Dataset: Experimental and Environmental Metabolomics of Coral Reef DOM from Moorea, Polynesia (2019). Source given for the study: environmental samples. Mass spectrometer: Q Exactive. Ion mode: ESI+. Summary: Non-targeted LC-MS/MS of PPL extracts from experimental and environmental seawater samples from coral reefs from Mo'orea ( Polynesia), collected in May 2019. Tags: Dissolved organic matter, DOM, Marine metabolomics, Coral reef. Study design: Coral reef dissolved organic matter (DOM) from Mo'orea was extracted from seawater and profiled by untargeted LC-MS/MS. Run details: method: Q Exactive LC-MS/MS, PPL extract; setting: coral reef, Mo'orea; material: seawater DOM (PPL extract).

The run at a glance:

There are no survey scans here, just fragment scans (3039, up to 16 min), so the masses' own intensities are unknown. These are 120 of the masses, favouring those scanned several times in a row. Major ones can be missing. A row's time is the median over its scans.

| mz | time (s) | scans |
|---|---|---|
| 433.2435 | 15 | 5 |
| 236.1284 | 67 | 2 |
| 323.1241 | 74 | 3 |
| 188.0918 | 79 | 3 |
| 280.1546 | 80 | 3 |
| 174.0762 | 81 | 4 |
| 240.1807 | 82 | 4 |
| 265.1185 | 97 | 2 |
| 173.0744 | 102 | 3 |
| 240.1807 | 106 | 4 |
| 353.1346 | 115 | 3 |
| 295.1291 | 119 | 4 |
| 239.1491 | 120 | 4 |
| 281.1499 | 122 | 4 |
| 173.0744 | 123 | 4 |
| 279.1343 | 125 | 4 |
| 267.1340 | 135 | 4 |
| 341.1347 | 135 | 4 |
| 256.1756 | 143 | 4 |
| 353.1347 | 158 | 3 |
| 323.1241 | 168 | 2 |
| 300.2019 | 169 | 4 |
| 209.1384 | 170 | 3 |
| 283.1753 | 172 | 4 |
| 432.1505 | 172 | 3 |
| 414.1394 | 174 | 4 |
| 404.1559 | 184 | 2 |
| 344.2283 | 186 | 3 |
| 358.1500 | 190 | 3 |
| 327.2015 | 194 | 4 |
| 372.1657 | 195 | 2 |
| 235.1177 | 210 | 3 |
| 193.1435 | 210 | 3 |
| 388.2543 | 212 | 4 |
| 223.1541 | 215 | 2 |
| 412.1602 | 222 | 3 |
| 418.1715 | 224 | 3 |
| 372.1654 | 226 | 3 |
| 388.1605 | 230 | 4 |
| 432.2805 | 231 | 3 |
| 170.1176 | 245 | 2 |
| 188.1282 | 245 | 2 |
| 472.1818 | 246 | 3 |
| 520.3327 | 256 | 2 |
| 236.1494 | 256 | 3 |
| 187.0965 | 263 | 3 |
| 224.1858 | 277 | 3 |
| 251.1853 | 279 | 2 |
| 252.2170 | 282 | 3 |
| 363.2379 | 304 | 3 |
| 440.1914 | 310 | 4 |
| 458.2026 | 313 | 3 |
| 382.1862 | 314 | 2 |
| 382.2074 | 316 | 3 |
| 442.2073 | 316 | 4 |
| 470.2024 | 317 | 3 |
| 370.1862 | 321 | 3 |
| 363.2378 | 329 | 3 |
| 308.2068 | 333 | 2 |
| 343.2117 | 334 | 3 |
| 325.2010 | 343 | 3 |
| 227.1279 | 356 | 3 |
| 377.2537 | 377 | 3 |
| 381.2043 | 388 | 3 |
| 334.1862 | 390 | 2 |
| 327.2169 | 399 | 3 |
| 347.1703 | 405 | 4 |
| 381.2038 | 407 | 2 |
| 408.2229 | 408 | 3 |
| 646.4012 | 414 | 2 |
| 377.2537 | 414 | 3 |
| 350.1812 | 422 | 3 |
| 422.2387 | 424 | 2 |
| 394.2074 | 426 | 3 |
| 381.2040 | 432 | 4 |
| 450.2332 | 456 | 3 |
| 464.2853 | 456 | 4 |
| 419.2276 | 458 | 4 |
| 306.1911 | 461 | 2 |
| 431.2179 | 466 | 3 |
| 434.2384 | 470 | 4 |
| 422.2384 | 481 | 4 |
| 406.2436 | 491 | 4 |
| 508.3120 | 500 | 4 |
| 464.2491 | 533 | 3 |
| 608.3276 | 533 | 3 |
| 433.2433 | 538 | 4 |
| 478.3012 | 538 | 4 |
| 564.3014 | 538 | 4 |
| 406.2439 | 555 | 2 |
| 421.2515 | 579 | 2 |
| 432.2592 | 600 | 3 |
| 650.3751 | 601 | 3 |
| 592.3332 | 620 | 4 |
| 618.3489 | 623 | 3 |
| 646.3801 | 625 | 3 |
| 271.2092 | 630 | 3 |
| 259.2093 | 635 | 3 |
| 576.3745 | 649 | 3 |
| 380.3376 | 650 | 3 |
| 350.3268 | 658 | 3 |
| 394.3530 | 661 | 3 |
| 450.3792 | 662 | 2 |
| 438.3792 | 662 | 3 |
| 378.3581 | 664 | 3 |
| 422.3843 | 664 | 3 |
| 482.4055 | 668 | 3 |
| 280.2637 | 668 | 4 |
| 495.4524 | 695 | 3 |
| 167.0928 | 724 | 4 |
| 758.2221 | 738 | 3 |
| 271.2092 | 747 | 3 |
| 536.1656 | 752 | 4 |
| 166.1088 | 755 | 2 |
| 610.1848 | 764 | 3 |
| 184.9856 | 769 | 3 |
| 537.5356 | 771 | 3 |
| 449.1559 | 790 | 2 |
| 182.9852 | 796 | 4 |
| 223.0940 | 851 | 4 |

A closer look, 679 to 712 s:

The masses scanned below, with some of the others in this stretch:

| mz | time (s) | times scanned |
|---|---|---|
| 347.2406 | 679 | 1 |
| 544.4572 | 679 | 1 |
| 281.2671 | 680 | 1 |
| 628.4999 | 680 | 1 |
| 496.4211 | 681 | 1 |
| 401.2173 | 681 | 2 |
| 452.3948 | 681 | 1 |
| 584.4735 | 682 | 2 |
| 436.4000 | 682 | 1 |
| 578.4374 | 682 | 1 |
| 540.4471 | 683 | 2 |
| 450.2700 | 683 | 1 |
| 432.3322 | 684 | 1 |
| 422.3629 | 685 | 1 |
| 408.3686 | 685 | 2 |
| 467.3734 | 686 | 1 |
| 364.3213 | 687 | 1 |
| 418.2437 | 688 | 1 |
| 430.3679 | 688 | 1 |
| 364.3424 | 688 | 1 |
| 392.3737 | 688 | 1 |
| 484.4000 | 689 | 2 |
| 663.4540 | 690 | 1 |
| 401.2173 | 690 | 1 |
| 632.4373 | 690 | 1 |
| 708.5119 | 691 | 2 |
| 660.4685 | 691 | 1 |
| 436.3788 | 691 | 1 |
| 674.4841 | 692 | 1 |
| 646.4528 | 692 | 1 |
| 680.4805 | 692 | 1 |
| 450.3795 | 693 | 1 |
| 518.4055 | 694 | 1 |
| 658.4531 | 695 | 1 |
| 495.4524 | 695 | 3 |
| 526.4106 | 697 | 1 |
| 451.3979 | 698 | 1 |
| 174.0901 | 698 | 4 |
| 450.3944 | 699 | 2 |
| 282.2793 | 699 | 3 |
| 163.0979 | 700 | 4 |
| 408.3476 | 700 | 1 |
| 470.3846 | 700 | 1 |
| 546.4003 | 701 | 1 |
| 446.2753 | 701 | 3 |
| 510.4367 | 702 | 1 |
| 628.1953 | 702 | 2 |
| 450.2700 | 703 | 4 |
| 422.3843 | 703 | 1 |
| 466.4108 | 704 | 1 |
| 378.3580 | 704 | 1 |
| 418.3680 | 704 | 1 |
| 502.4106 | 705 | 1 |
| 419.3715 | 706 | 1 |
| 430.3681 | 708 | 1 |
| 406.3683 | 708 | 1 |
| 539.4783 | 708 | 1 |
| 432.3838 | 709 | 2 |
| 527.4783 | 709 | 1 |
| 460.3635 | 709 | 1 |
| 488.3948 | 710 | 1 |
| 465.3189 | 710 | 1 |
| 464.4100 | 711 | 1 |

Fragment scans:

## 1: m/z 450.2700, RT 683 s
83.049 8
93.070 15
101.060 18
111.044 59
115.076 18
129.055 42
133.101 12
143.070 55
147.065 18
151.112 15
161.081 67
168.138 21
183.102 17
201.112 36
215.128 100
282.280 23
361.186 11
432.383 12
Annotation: Ion formula C21H40NO9+; adduct and structure open. (p = 0.99).
Peaks: 83.049: C5H7O+; 93.070: C7H9+; 101.060: C5H9O2+; 111.044: C6H7O2+; 115.076: C6H11O2+; 133.101: C10H13+; 143.070: C7H11O3+; 151.112: C10H15O+; 161.081: C7H13O4+; 168.138: C10H18NO+; 183.102: C10H15O3+; 201.112: C10H17O4+; 215.128: C11H19O4+; 282.280: C18H36NO+ loss of C3H4O8; 361.186: C17H29O8+ loss of C4H11NO

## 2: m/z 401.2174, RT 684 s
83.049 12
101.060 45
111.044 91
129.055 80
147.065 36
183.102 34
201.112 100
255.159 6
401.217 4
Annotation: Ion formula C20H33O8+; adduct and structure open. (p = 1.00). Likely class: Carboxylic acids and derivatives.
Peaks: 83.049: C5H7O+; 101.060: C5H9O2+; 111.044: C6H7O2+; 183.102: C10H15O3+; 201.112: C10H17O4+; 255.159: C14H23O4+ loss of C6H10O4; 401.217: precursor

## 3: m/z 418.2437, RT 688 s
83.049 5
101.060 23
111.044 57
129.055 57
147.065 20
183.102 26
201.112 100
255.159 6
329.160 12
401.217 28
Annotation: Level 3: C20H32O8 | [M+NH4]+ | (AA-BD)2 cylic or isomer | O=C1CCCCC(=O)OCCCCOC(=O)CCCCC(=O)OCCCCO1.
Peaks: 83.049: C5H7O+; 101.060: C5H9O2+; 111.044: C6H7O2+; 183.102: C10H15O3+; 201.112: C10H17O4+; 255.159: C14H23O4+ loss of C6H13NO4; 401.217: C20H33O8+ loss of NH3

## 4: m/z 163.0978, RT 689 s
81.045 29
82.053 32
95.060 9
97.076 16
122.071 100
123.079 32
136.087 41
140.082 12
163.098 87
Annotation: Ion formula C8H11N4+; adduct and structure open. (p = 1.00).
Peaks: 81.045: C4H5N2+ loss of C4H6N2; 95.060: C5H7N2+ loss of C3H4N2; 97.076: C5H9N2+ loss of C3H2N2; 122.071: C6H8N3+ loss of C2H3N; 123.079: C6H9N3+•; 136.087: C7H10N3+ loss of HCN; 163.098: precursor

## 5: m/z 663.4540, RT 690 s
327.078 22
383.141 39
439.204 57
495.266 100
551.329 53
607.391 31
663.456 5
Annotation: [M+H]+ of Tris(2,4-di-tert-butylphenyl)phosphate (C42H63O4P); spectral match. CC(C)(C)c1ccc(OP(=O)(Oc2ccc(C(C)(C)C)cc2C(C)(C)C)Oc2ccc(C(C)(C)C)cc2C(C)(C)C)c(C(C)(C)C)c1. (Organic acids and derivatives > Organic phosphoric acids and derivatives).
Peaks: 383.141: C22H24O4P+; 439.204: C26H32O4P+; 495.266: C30H40O4P+ loss of C12H24; 551.329: C34H48O4P+ loss of C8H16; 607.391: C38H56O4P+ loss of C4H8; 663.456: precursor

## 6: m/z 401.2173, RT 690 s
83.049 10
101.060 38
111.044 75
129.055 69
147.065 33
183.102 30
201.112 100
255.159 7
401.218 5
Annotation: Ion formula C20H33O8+; adduct and structure open. (p = 1.00). Likely class: Carboxylic acids and derivatives. May be an in-source fragment.
Peaks: 83.049: C5H7O+; 101.060: C5H9O2+; 111.044: C6H7O2+; 183.102: C10H15O3+; 201.112: C10H17O4+; 255.159: C14H23O4+ loss of C6H10O4; 401.218: precursor

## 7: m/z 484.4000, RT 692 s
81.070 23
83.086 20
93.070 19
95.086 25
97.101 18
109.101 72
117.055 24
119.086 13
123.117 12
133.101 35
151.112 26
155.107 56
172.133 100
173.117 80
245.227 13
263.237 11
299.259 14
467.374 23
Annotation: Best ion formula, uncertain: C28H54NO5+. (p = 0.90).
Peaks: 81.070: C6H9+; 83.086: C6H11+; 93.070: C7H9+; 95.086: C7H11+; 97.101: C7H13+; 109.101: C8H13+; 117.055: C5H9O3+; 119.086: C9H11+; 123.117: C9H15+; 133.101: C10H13+; 151.112: C10H15O+; 155.107: C9H15O2+; 172.133: C9H18NO2+; 173.117: C9H17O3+; 245.227: C18H29+; 263.237: C18H31O+; 299.259: C18H35O3+ loss of C10H19NO2; 467.374: C28H51O5+ loss of NH3

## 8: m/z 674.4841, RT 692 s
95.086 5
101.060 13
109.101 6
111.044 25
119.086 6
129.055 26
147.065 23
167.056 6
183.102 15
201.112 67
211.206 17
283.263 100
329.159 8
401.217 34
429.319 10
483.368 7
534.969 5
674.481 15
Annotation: Likely formula C36H64O10 ([M+NH4]+, ion C36H68NO10+). (p = 0.72).
Peaks: 95.086: C7H11+; 101.060: C5H9O2+; 109.101: C8H13+; 111.044: C6H7O2+; 119.086: C9H11+; 167.056: C5H11O6+; 183.102: C10H15O3+; 201.112: C10H17O4+; 211.206: C14H27O+; 283.263: C18H35O2+; 329.159: C16H25O7+; 401.217: C20H33O8+; 483.368: C28H51O6+ loss of C8H17NO4; 674.481: precursor

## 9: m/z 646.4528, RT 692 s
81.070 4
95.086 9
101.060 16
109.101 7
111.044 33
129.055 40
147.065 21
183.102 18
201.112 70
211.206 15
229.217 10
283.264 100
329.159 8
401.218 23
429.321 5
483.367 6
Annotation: Likely formula C34H60O10 ([M+NH4]+, ion C34H64NO10+). (p = 0.99).
Peaks: 81.070: C6H9+; 95.086: C7H11+; 101.060: C5H9O2+; 109.101: C8H13+; 111.044: C6H7O2+; 183.102: C10H15O3+; 201.112: C10H17O4+; 211.206: C14H27O+; 229.217: C14H29O2+; 283.264: C18H35O2+; 329.159: C16H25O7+; 401.218: C20H33O8+; 429.321: C24H45O6+; 483.367: C28H51O6+ loss of C6H13NO4

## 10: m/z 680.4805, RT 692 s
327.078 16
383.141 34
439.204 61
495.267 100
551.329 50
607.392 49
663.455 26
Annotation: Appears at about the same time as scan 5, and together they fit one molecule, C42H63O4P, as [M+H]+ there and [M+NH4]+ here. [M+NH4]+ of C42H63O4P, probably Tris(2,4-di-tert-butylphenyl)phosphate, CC(C)(C)c1ccc(OP(=O)(Oc2ccc(C(C)(C)C)cc2C(C)(C)C)Oc2ccc(C(C)(C)C)cc2C(C)(C)C)c(C(C)(C)C)c1. (p = 0.84). Likely class: Organic phosphoric acids and derivatives.
Structure candidates for C42H63O4P [M+NH4]+, most likely first: Tris(2,4-di-tert-butylphenyl)phosphate, CC(C)(C)c1ccc(OP(=O)(Oc2ccc(C(C)(C)C)cc2C(C)(C)C)Oc2ccc(C(C)(C)C)cc2C(C)(C)C)c(C(C)(C)C)c1, p=0.84; other, p=0.16
Peaks: 327.078: C18H16O4P+; 383.141: C22H24O4P+; 439.204: C26H32O4P+; 495.267: C30H40O4P+ loss of C12H27N; 551.329: C34H48O4P+ loss of C8H19N; 607.392: C38H56O4P+ loss of C4H11N; 663.455: C42H64O4P+ loss of NH3

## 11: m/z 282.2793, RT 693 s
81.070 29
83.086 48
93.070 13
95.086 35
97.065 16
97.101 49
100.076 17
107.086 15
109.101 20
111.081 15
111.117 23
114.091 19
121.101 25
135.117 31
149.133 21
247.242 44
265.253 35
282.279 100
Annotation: Ion formula C18H36NO+; adduct and structure open. (p = 1.00). Likely class: Fatty Acyls. May be an in-source fragment.
Peaks: 81.070: C6H9+; 83.086: C6H11+ loss of C12H25NO; 93.070: C7H9+; 95.086: C7H11+ loss of C11H25NO; 97.065: C6H9O+ loss of C12H27N; 97.101: C7H13+ loss of C11H23NO; 100.076: C5H10NO+ loss of C13H26; 107.086: C8H11+; 109.101: C8H13+ loss of C10H23NO; 111.081: C7H11O+ loss of C11H25N; 111.117: C8H15+ loss of C10H21NO; 114.091: C6H12NO+ loss of C12H24; 121.101: C9H13+; 135.117: C10H15+; 149.133: C11H17+; 247.242: C18H31+ loss of H2O + NH3; 265.253: C18H33O+ loss of NH3; 282.279: precursor

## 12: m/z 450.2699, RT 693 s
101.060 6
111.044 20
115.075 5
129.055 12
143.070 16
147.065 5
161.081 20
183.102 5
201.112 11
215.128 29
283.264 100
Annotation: Likely formula C21H36O9 ([M+NH4]+, ion C21H40NO9+). (p = 0.95).
Peaks: 101.060: C5H9O2+; 111.044: C6H7O2+; 115.075: C6H11O2+; 143.070: C7H11O3+; 161.081: C7H13O4+; 183.102: C10H15O3+; 201.112: C10H17O4+; 215.128: C11H19O4+; 283.264: C18H35O2+ loss of C3H5NO7

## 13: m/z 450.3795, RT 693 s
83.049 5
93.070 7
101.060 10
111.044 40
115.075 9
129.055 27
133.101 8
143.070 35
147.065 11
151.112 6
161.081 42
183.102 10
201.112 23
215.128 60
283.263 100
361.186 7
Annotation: Likely formula C24H48O6 ([M+NH4]+, ion C24H52NO6+). (p = 0.98). Likely class: Fatty Acyls.
Structure candidates for C24H48O6 [M+NH4]+, most likely first: 2-[2-[2-(2-hydroxyethoxy)ethoxy]ethoxy]ethyl hexadecanoate, CCCCCCCCCCCCCCCC(=O)OCCOCCOCCOCCO, p=0.47; other, p=0.53
Peaks: 83.049: C5H7O+; 93.070: C7H9+; 101.060: C5H9O2+; 111.044: C6H7O2+; 115.075: C6H11O2+; 133.101: C10H13+; 143.070: C7H11O3+; 151.112: C10H15O+; 161.081: C7H13O4+; 183.102: C10H15O3+; 201.112: C10H17O4+; 215.128: C11H19O4+

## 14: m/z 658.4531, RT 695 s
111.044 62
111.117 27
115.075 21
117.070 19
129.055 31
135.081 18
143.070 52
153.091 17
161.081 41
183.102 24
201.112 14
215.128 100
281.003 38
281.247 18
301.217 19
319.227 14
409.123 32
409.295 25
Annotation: Candidate ion formulas, none certain: C35H64NO10+, score 0.74. If right, neutral C35H60O10, [M+NH4]+. Under C35H64NO10+: peaks explained: 409.295 C24H41O5+, 319.227 C20H31O3+, 301.217 C20H29O2+, 281.247 C18H33O2+, 215.128 C11H19O4+, 201.112 C10H17O4+, 183.102 C10H15O3+, 161.081 C7H13O4+, 153.091 C9H13O2+, 143.070 C7H11O3+, 135.081 C9H11O+, 117.070 C9H9+, 115.075 C6H11O2+, 111.117 C8H15+, 111.044 C6H7O2+. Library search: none.

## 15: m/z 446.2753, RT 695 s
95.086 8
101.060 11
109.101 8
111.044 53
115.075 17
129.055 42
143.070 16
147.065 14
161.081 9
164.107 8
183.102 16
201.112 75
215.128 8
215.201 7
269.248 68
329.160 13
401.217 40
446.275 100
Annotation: Likely formula C22H36O8 ([M+NH4]+, ion C22H40NO8+). (p = 0.86).
Peaks: 95.086: C7H11+; 101.060: C5H9O2+; 109.101: C8H13+; 111.044: C6H7O2+; 115.075: C6H11O2+; 143.070: C7H11O3+; 161.081: C7H13O4+; 164.107: C10H14NO+; 183.102: C10H15O3+; 201.112: C10H17O4+; 215.128: C11H19O4+; 215.201: C13H27O2+; 269.248: C17H33O2+ loss of C5H7NO6; 329.160: C16H25O7+ loss of C6H15NO; 401.217: C20H33O8+ loss of C2H7N; 446.275: precursor

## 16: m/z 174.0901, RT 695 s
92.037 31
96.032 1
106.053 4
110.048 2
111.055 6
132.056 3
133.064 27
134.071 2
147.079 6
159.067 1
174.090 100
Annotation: Low-mass fragments fit 134.071 C7H8N3+, 132.056 C7H6N3+. No formula scored well. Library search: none.

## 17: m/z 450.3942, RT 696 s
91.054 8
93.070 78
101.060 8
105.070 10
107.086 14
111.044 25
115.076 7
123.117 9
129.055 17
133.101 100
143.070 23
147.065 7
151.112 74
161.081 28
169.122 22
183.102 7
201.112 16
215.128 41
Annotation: Ion formula C28H52NO3+; adduct and structure open. A better scan would help confirm this. (p = 0.98).
Peaks: 91.054: C7H7+; 93.070: C7H9+; 101.060: C5H9O2+; 105.070: C8H9+; 107.086: C8H11+; 111.044: C6H7O2+; 115.076: C6H11O2+; 123.117: C9H15+; 133.101: C10H13+; 143.070: C7H11O3+; 151.112: C10H15O+; 169.122: C10H17O2+; 183.102: C10H15O3+

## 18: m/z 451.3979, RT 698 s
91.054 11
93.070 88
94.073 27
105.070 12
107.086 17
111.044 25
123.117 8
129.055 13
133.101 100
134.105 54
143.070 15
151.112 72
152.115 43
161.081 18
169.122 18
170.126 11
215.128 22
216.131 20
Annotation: Ion formula C28H52NO3+; adduct and structure open. What was isolated is the M+1 isotope of that ion. (p = 0.98)

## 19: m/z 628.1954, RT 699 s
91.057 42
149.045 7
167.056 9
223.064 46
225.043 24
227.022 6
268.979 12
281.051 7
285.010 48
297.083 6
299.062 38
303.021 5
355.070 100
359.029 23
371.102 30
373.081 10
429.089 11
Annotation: Reads as siloxane background ion. (p = 0.95)

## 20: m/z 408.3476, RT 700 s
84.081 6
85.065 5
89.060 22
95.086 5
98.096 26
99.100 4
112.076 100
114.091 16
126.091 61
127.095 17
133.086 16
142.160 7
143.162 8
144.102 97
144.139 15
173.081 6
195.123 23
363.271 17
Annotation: Likely formula C25H45NO3 ([M+H]+, ion C25H46NO3+). (p = 0.79).
Structure candidates for C25H45NO3 [M+H]+, most likely first: 1-[[(E)-octadec-9-enoyl]amino]cyclohexane-1-carboxylic acid, CCCCCCCCC=CCCCCCCCC(=O)NC1(C(=O)O)CCCCC1, p=0.34; other, p=0.66
Peaks: 84.081: C5H10N+; 85.065: C5H9O+; 95.086: C7H11+; 98.096: C6H12N+; 112.076: C6H10NO+; 114.091: C6H12NO+; 126.091: C7H12NO+; 142.160: C9H20N+; 144.102: C7H14NO2+; 144.139: C8H18NO+

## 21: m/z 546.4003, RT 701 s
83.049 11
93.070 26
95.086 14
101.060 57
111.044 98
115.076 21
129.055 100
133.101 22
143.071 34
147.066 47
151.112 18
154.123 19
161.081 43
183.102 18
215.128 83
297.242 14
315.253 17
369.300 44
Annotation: Likely formula C29H52O8 ([M+NH4]+, ion C29H56NO8+). (p = 0.99).
Peaks: 83.049: C5H7O+; 93.070: C7H9+; 95.086: C7H11+; 101.060: C5H9O2+; 111.044: C6H7O2+; 115.076: C6H11O2+; 133.101: C10H13+; 143.071: C7H11O3+; 151.112: C10H15O+; 154.123: C9H16NO+; 161.081: C7H13O4+; 183.102: C10H15O3+; 215.128: C11H19O4+; 297.242: C18H33O3+; 315.253: C18H35O4+; 369.300: C22H41O4+ loss of C7H15NO4

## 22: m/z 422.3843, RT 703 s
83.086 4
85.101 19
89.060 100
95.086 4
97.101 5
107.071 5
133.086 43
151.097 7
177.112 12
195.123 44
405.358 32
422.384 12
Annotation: [M+NH4]+ of C23H48O5; a weak lead is 2-[2-[2-(2-pentadecoxyethoxy)ethoxy]ethoxy]ethanol, CCCCCCCCCCCCCCCOCCOCCOCCOCCO or something close to it. (p = 0.55). Likely class: Organooxygen compounds.
Peaks: 83.086: C6H11+; 85.101: C6H13+; 95.086: C7H11+; 97.101: C7H13+; 107.071: C4H11O3+; 151.097: C6H15O4+; 195.123: C8H19O5+; 405.358: C23H49O5+ loss of NH3; 422.384: precursor

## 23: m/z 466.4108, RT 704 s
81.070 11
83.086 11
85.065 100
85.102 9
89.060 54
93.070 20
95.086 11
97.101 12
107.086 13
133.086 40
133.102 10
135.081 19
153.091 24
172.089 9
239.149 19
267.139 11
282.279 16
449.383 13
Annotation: [M+NH4]+ of C25H52O6; a weak lead is CCCCCCCCCCCCCCCOCCOCCOCCOCCOCCO or something close to it. (p = 0.51). Likely class: Organooxygen compounds.
Structure candidates for C25H52O6 [M+NH4]+, most likely first: CCCCCCCCCCCCCCCOCCOCCOCCOCCOCCO, p=0.27; other, p=0.73
Peaks: 81.070: C6H9+; 83.086: C6H11+; 85.065: C5H9O+; 85.102: C6H13+; 93.070: C7H9+; 95.086: C7H11+; 97.101: C7H13+; 107.086: C8H11+; 133.102: C10H13+; 135.081: C9H11O+; 153.091: C9H13O2+; 239.149: C10H23O6+; 449.383: C25H53O6+ loss of NH3

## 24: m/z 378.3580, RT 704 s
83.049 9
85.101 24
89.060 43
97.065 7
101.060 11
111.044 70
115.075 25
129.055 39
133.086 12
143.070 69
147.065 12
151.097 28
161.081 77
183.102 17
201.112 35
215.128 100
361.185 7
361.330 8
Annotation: Best ion formula, uncertain: C21H48NO4+.

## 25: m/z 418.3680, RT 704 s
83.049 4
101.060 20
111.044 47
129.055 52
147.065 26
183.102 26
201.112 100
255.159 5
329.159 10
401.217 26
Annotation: Ion formula C27H48NO2+; adduct and structure open. This ion alone may not settle the call. Much of the strong signal is not assigned to this ion.

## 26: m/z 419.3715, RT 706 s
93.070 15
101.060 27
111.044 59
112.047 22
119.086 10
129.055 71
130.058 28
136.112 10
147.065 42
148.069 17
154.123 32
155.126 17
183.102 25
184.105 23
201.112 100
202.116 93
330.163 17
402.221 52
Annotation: Low-mass fragments fit 154.123 C9H16NO+, 136.112 C9H14N+, 119.086 C9H11+, 111.044 C6H7O2+, 101.060 C5H9O2+, 93.070 C7H9+. No formula scored well. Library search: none.

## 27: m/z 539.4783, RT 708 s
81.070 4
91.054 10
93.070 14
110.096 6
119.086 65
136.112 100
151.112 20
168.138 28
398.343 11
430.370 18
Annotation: Likely formula C32H59NO4 ([M+NH4]+, ion C32H63N2O4+). A better scan would help confirm this. (p = 0.84).
Peaks: 81.070: C6H9+; 91.054: C7H7+; 93.070: C7H9+; 110.096: C7H12N+; 119.086: C9H11+; 136.112: C9H14N+; 151.112: C10H15O+; 168.138: C10H18NO+

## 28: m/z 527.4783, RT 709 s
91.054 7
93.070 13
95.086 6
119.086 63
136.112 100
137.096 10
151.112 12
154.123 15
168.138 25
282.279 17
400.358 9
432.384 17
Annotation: Likely formula C31H59NO4 ([M+NH4]+, ion C31H63N2O4+). (p = 0.71).
Peaks: 91.054: C7H7+; 93.070: C7H9+; 95.086: C7H11+; 119.086: C9H11+; 136.112: C9H14N+; 137.096: C9H13O+; 151.112: C10H15O+; 154.123: C9H16NO+; 168.138: C10H18NO+; 282.279: C18H36NO+; 432.384: C28H50NO2+

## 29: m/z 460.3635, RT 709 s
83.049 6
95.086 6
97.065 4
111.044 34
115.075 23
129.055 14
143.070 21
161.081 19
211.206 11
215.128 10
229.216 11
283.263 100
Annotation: Likely formula C25H46O6 ([M+NH4]+, ion C25H50NO6+). (p = 0.99). Likely class: Fatty Acyls.
Peaks: 83.049: C5H7O+; 95.086: C7H11+; 97.065: C6H9O+; 111.044: C6H7O2+; 115.075: C6H11O2+; 143.070: C7H11O3+; 161.081: C7H13O4+; 211.206: C14H27O+; 215.128: C11H19O4+; 229.216: C14H29O2+; 283.263: C18H35O2+ loss of C7H15NO4

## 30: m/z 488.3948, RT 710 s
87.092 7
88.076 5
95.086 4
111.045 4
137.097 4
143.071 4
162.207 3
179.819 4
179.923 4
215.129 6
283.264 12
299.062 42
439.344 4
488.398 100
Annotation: Low-mass fragments fit 95.086 C7H11+, 87.092 C4H11N2+. No formula scored well. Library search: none.

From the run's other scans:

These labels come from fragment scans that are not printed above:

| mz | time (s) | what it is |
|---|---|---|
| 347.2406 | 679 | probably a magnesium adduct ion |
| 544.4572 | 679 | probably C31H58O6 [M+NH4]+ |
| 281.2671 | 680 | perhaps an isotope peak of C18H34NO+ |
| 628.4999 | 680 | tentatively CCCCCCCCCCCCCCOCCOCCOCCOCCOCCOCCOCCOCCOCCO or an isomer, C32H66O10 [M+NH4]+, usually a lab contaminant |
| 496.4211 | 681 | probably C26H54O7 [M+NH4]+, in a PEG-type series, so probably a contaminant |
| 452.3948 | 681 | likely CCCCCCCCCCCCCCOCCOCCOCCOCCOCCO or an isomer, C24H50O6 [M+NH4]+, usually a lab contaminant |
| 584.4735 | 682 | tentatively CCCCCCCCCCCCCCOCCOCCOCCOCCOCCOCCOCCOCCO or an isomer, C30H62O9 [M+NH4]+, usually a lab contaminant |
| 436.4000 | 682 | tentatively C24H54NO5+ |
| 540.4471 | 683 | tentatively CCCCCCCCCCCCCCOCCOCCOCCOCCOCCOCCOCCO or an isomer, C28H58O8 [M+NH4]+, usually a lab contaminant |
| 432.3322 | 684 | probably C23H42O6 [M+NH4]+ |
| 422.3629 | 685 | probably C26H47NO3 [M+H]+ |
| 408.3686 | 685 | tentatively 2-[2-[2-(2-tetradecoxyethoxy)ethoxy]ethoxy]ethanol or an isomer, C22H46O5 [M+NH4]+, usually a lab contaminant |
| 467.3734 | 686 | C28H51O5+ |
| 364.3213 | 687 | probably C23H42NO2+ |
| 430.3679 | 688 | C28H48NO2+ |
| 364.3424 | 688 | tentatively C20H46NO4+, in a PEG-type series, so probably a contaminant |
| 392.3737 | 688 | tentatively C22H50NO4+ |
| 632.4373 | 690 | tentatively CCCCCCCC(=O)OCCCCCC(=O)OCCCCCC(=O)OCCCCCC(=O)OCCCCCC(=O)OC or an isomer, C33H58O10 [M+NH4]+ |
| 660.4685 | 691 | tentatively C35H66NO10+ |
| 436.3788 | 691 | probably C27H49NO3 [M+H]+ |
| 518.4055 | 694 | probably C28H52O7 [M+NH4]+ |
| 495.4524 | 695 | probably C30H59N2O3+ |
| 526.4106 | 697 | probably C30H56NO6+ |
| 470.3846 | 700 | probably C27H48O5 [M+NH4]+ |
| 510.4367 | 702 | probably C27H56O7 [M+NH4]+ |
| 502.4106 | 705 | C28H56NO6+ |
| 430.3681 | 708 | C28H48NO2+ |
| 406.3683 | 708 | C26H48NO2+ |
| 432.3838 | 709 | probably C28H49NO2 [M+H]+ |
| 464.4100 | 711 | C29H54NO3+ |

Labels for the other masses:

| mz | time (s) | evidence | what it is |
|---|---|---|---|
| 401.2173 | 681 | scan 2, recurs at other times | C20H33O8+ (perhaps background, or a peak's tail) |
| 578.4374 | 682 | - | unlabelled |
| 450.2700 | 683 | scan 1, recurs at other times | C21H40NO9+ (perhaps background, or a peak's tail) |
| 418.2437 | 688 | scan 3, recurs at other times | tentatively (AA-BD)2 cylic or an isomer, C20H32O8 [M+NH4]+, usually a lab contaminant (perhaps background, or a peak's tail) |
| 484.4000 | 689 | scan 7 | tentatively C28H54NO5+ |
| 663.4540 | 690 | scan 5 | putatively Tris(2,4-di-tert-butylphenyl)phosphate, C42H63O4P [M+H]+, usually a lab contaminant |
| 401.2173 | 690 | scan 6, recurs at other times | C20H33O8+ (perhaps background, or a peak's tail) |
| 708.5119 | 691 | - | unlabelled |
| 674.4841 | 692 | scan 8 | probably C36H64O10 [M+NH4]+ |
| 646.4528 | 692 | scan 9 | probably C34H60O10 [M+NH4]+ |
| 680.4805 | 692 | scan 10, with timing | probably [M+NH4]+ of the molecule that gives 663.4540 (putatively Tris(2,4-di-tert-butylphenyl)phosphate), usually a lab contaminant |
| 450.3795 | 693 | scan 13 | probably C24H48O6 [M+NH4]+ |
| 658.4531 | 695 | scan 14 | unlabelled |
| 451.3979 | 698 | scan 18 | perhaps an isotope peak of C28H52NO3+ |
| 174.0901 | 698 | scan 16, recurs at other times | unlabelled (perhaps background, or a peak's tail) |
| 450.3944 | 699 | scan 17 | probably C28H52NO3+ |
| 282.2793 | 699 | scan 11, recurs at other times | C18H36NO+ (perhaps background, or a peak's tail) |
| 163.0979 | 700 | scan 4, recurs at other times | C8H11N4+ (perhaps background, or a peak's tail) |
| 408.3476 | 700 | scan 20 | probably C25H45NO3 [M+H]+ |
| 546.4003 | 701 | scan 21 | probably C29H52O8 [M+NH4]+ |
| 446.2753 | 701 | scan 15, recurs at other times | probably C22H36O8 [M+NH4]+ (perhaps background, or a peak's tail) |
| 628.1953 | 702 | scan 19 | probably a siloxane background ion |
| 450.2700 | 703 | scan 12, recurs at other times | probably C21H36O9 [M+NH4]+ (perhaps background, or a peak's tail) |
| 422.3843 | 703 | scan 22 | tentatively 2-[2-[2-(2-pentadecoxyethoxy)ethoxy]ethoxy]ethanol or an isomer, C23H48O5 [M+NH4]+, usually a lab contaminant |
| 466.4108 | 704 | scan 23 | tentatively CCCCCCCCCCCCCCCOCCOCCOCCOCCOCCO or an isomer, C25H52O6 [M+NH4]+, usually a lab contaminant |
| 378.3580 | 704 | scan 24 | tentatively C21H48NO4+ |
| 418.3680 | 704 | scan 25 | probably C27H48NO2+ (the spectrum may be mixed) |
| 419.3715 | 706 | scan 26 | unlabelled |
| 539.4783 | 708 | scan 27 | probably C32H59NO4 [M+NH4]+ |
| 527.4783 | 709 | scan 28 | probably C31H59NO4 [M+NH4]+ |
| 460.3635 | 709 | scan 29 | probably C25H46O6 [M+NH4]+ |
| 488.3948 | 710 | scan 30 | unlabelled |
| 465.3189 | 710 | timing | probably [M+Na]+ of the molecule that gives 460.3635 (C25H46O6) |

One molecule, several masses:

- At 690 s, 2 masses probably come from one molecule, putatively Tris(2,4-di-tert-butylphenyl)phosphate (C42H63O4P), usually a lab contaminant: 663.4540 [M+H]+ and 680.4805 [M+NH4]+.
- At 709 s, 2 masses probably come from one molecule, C25H46O6: 460.3635 [M+NH4]+ and 465.3189 [M+Na]+.